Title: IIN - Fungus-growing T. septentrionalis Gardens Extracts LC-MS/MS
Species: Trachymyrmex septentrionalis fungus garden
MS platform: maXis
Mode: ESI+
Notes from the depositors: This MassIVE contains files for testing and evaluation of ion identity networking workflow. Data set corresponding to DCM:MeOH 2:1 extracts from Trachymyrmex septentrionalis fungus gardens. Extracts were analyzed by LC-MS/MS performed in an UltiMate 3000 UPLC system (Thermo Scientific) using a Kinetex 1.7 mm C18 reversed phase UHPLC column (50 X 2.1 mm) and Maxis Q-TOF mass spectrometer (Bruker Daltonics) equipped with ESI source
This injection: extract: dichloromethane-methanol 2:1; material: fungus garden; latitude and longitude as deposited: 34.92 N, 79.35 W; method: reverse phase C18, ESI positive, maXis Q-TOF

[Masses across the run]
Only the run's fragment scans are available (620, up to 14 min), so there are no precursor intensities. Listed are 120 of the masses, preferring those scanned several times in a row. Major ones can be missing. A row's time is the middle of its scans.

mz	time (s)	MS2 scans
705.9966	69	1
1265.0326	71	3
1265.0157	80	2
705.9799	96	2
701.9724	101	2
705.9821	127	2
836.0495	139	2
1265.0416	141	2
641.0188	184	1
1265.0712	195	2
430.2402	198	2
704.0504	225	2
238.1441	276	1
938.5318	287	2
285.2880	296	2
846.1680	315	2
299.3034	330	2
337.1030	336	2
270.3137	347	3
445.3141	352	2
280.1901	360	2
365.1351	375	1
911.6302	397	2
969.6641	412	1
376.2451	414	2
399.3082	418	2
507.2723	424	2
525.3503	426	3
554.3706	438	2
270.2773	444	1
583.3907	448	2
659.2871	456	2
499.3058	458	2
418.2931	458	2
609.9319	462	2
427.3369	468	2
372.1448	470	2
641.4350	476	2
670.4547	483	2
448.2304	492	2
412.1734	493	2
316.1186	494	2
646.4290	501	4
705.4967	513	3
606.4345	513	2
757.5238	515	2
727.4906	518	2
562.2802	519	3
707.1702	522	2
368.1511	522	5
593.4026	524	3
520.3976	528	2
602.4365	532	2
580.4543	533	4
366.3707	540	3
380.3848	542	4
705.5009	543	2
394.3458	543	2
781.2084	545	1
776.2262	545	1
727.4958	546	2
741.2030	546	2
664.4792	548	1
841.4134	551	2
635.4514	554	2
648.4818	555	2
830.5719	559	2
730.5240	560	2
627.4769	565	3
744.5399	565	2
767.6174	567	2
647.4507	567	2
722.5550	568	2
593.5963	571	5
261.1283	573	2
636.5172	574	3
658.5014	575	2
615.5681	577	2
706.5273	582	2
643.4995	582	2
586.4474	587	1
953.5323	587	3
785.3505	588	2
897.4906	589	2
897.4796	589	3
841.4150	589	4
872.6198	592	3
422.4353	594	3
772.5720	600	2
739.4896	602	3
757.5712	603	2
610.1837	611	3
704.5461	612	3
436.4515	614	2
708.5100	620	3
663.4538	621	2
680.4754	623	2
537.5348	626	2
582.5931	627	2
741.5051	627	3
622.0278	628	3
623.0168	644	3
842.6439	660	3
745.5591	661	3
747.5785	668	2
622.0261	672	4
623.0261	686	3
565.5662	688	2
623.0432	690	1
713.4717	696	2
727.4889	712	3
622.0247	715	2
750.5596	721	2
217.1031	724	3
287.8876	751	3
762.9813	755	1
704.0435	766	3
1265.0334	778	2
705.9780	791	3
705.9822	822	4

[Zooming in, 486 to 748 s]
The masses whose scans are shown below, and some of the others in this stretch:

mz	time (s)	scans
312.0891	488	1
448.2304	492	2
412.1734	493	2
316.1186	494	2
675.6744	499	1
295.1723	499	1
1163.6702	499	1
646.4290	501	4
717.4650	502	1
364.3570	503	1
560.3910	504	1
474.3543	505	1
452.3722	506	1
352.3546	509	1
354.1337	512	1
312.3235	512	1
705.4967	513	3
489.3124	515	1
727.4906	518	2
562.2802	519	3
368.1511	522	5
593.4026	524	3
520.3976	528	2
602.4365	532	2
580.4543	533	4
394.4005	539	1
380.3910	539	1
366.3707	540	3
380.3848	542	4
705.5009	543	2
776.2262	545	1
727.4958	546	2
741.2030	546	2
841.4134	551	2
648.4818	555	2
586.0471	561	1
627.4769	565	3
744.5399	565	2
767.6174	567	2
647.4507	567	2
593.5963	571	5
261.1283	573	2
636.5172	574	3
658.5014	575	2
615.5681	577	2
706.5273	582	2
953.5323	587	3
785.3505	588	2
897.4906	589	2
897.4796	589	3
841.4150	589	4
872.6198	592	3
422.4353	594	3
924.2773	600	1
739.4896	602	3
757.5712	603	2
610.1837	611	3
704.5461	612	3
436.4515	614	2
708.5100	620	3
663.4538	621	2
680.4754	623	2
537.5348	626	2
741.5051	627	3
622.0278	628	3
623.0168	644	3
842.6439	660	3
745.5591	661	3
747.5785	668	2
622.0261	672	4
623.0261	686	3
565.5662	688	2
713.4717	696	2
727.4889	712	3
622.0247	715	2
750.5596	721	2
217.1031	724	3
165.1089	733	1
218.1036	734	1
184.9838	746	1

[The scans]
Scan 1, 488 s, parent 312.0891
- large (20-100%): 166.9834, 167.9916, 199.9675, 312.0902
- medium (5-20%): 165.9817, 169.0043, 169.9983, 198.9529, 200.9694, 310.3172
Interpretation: Tentative composition C15H22NS3+. This scan alone may not settle the call.

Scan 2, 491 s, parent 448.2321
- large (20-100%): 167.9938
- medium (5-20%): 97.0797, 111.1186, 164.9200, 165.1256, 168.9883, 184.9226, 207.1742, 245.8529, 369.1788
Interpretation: Ion C25H38NO2S2+, likely [M+H]+ of C25H37NO2S2; structure open. This scan alone may not settle the call.
Assigned peaks: 207.1742 C14H23O+; 167.9938 C7H6NS2+
Possible structures for C25H37NO2S2 [M+H]+ (probability): CCCCCCC(O)CC=CCCCCCCCC(=O)Sc1nc2ccccc2s1 (in silico) 14%; other 86%

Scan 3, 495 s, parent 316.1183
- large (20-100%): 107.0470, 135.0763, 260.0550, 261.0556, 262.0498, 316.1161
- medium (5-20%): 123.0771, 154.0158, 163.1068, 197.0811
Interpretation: Losses from the precursor: C4H8 to 260.0550. Low-mass fragments fit 163.1068 C6H15N2O3+. Formula: undetermined. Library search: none.

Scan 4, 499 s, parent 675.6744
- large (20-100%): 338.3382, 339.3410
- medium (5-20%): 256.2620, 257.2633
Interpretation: Tentative composition C44H87N2O2+. Another ion of the same compound would help confirm this. Much of the strong signal is not assigned to this ion.

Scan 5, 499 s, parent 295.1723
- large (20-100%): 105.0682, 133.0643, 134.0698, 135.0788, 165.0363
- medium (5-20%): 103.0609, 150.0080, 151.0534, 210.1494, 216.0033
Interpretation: Tentative composition C17H27O2S+. This scan alone may not settle the call. Much of the strong signal is not assigned to this ion.

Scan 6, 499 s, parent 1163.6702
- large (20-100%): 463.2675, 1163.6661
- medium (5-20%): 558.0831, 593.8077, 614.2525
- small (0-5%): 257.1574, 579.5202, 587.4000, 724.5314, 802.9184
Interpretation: Tentative composition C60H100NaO20+. Another ion of the same compound would help confirm this.

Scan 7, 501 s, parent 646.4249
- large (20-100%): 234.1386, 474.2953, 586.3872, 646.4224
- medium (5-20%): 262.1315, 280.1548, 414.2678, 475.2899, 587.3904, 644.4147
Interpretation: Tentative composition C35H61NNaO8+. This scan alone may not settle the call.
Assigned peaks: 646.4224 C35H61NNaO8+ precursor; 280.1548 C15H22NO4+

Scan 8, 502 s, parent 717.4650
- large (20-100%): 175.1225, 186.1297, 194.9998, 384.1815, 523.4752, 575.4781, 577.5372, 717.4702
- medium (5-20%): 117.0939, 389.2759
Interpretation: Tentative composition C36H71NaO10P+.

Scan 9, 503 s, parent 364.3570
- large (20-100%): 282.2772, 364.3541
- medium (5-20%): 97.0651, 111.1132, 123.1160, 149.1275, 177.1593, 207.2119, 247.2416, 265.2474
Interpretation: Tentative composition C24H46NO+.

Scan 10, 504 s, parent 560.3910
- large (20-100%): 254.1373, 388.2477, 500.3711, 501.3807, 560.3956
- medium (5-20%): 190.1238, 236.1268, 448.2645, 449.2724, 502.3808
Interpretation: Ion C31H55NNaO6+, likely [M+Na]+ of C31H55NO6; structure open.
Assigned peaks: 560.3956 C31H55NNaO6+ precursor; 500.3711 C29H51NNaO4+ (loss of C2H4O2); 448.2645 C23H39NNaO6+; 388.2477 C21H35NNaO4+; 190.1238 C12H16NO+

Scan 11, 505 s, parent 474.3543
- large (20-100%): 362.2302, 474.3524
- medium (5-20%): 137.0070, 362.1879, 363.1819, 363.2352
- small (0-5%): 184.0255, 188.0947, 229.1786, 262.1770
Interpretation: Tentative composition C27H49NNaO4+. Another ion of the same compound would help confirm this.
Assigned peaks: 474.3524 C27H49NNaO4+ precursor; 362.2302 C19H33NNaO4+; 262.1770 C14H25NNaO2+; 229.1786 C13H25O3+

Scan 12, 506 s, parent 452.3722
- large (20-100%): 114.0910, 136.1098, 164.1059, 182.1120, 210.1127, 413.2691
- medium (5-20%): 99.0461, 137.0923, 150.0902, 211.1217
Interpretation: Tentative composition C27H50NO4+. Much of the strong signal is not assigned to this ion.

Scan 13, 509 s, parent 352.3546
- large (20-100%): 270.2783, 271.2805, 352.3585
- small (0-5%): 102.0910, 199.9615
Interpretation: Ion C23H46NO+, likely [M+H]+ of C23H45NO; structure open.
Assigned peaks: 352.3585 C23H46NO+ precursor; 270.2783 C17H36NO+ (loss of C6H10)
Possible structures for C23H45NO [M+H]+ (probability): N-cyclohexylheptadecanamide, CCCCCCCCCCCCCCCCC(=O)NC1CCCCC1 25%; CCCCCCCCCCCCCCCC(=O)N(C)C1CCCCC1 (in silico) 4%; other 71%

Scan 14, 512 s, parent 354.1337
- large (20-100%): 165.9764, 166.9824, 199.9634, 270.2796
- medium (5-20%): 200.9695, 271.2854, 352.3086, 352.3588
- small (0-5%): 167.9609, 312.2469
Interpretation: Tentative composition C18H28NS3+. Much of the strong signal is not assigned to this ion.

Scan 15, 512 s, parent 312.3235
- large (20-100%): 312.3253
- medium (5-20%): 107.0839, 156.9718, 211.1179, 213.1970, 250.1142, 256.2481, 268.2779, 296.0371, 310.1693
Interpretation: Tentative composition C20H42NO+. This scan alone may not settle the call.

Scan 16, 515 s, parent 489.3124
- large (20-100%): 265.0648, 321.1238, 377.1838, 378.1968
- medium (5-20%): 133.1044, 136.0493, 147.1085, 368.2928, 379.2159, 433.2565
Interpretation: Tentative composition C29H46O4P+.

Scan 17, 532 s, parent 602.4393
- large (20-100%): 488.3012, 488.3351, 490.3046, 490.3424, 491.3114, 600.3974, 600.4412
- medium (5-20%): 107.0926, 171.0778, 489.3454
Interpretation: Tentative composition C34H61NNaO6+. This scan alone may not settle the call.

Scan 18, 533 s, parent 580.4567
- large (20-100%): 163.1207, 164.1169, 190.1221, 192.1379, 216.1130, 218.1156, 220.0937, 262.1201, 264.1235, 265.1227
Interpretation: Tentative composition C34H62NO6+. Another ion of the same compound would help confirm this.
Assigned peaks: 265.1227 C18H17O2+; 264.1235 C14H18NO4+; 218.1156 C13H16NO2+; 192.1379 C12H18NO+; 190.1221 C12H16NO+

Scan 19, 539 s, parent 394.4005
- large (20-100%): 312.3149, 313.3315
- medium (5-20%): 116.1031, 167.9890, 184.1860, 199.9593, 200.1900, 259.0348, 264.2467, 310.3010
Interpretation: Tentative composition C26H52NO+. This scan alone may not settle the call. Much of the strong signal is not assigned to this ion.

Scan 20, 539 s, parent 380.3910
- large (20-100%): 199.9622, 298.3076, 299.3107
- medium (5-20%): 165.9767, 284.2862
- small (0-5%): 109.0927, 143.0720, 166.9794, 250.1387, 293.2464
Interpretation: Tentative composition C25H50NO+. This scan alone may not settle the call.
Assigned peaks: 298.3076 C19H40NO+ (loss of C6H10)

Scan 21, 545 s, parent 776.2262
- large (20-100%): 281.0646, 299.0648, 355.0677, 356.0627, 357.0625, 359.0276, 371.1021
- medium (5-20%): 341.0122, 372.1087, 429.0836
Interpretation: Likely siloxane background ion. This scan alone may not settle the call.

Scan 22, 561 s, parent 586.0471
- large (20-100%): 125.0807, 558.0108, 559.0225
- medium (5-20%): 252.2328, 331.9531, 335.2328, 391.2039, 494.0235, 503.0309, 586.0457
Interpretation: Candidate ion formulas, none certain: C15H23N3NaO16P2+ 0.23. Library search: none.

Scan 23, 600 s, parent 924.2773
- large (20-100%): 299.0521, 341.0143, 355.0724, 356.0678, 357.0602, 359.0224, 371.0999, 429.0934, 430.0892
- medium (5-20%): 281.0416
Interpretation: Likely siloxane background ion. This scan alone may not settle the call.

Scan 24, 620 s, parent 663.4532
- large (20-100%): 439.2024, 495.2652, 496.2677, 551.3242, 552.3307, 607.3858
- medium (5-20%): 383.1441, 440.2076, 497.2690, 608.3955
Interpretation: [M+H]+ of C42H63O4P. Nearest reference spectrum Tris(2,4-di-tert-butylphenyl)phosphate, c1(C(C)(C)C)cc(C(C)(C)C)ccc1OP(=O)(Oc1ccc(C(C)(C)C)cc1C(C)(C)C)Oc1ccc(C(C)(C)C)cc1C(C)(C)C; the fit is partial, so an isomer is as likely. Compound class: Organic acids and derivatives / Organic phosphoric acids and derivatives.
Assigned peaks: 551.3242 C34H48O4P+; 495.2652 C30H40O4P+; 439.2024 C26H32O4P+

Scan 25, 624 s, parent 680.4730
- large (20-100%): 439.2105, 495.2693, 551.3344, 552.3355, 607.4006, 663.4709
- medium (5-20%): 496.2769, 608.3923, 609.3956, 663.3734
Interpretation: Appears at about the same time as scan 24, and together they fit one molecule, C42H63O4P, as [M+H]+ there and [M+NH4]+ here. That would make the ion C42H67NO4P+.

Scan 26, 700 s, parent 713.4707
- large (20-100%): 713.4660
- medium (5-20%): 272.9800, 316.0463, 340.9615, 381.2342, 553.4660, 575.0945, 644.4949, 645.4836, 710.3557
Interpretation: Tentative composition C37H71NaO9P+. Another ion of the same compound would help confirm this.

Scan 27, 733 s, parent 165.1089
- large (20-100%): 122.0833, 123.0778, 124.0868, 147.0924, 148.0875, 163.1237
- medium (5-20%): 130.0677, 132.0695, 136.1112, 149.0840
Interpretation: Formula: undetermined. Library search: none.

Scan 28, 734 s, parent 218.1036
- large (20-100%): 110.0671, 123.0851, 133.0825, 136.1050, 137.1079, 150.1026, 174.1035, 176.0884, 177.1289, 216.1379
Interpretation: Formula: undetermined. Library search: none.

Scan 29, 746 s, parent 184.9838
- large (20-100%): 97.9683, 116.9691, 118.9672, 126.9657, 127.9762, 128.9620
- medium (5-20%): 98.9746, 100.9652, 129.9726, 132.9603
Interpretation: Likely inorganic or metal-containing ion. This scan alone may not settle the call.

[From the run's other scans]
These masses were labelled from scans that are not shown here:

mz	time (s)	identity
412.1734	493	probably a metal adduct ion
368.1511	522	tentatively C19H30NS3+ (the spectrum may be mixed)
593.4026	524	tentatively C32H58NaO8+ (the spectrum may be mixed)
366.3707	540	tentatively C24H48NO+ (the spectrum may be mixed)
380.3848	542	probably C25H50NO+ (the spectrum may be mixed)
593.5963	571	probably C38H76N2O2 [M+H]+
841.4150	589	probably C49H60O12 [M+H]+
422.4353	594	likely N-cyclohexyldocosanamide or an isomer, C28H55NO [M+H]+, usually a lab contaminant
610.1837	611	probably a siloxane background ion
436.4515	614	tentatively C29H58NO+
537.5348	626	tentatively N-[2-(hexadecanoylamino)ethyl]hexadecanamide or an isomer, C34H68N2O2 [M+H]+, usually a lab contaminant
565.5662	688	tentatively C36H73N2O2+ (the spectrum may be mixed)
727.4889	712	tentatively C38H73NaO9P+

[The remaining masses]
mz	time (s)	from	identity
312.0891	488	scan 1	tentatively C15H22NS3+
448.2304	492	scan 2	probably C25H37NO2S2 [M+H]+
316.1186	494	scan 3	no label
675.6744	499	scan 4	tentatively C44H87N2O2+ (the spectrum may be mixed)
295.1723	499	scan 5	tentatively C17H27O2S+ (the spectrum may be mixed)
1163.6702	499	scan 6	tentatively C60H100NaO20+
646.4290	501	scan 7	tentatively C35H61NNaO8+
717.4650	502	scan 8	tentatively C36H71NaO10P+
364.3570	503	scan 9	tentatively C24H46NO+
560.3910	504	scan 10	probably C31H55NO6 [M+Na]+
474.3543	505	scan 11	tentatively C27H49NNaO4+
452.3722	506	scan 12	tentatively C27H50NO4+ (the spectrum may be mixed)
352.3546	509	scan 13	probably C23H45NO [M+H]+
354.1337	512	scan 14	tentatively C18H28NS3+ (the spectrum may be mixed)
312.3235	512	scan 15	tentatively C20H42NO+
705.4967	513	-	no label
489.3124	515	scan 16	tentatively C29H46O4P+
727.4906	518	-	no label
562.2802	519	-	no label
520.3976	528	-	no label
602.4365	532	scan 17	tentatively C34H61NNaO6+
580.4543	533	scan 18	tentatively C34H62NO6+
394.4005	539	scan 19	tentatively C26H52NO+ (the spectrum may be mixed)
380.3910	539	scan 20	tentatively C25H50NO+
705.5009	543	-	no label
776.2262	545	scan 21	probably a siloxane background ion
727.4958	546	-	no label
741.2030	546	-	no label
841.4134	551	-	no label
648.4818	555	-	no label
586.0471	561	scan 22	no label
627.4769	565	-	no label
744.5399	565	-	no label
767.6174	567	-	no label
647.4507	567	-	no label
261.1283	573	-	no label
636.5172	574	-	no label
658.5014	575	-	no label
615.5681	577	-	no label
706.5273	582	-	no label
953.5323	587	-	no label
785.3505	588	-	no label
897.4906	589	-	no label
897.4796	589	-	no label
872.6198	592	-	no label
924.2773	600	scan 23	probably a siloxane background ion
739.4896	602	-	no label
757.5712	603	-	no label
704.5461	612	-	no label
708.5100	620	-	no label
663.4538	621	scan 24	tentatively Tris(2,4-di-tert-butylphenyl)phosphate or an isomer, C42H63O4P [M+H]+, usually a lab contaminant
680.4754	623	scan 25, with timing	probably [M+NH4]+ of the molecule that gives 663.4538 (tentatively Tris(2,4-di-tert-butylphenyl)phosphate or an isomer), usually a lab contaminant
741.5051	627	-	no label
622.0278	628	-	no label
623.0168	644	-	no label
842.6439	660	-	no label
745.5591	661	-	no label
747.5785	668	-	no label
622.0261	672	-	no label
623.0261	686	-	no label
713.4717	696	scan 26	tentatively C37H71NaO9P+
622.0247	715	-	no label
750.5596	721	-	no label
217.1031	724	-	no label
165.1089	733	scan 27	no label
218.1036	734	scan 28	no label
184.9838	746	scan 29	probably an inorganic or metal-containing ion

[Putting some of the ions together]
- At 621 s, 2 masses probably come from one molecule, tentatively Tris(2,4-di-tert-butylphenyl)phosphate or an isomer (C42H63O4P), usually a lab contaminant: 663.4538 [M+H]+ and 680.4754 [M+NH4]+.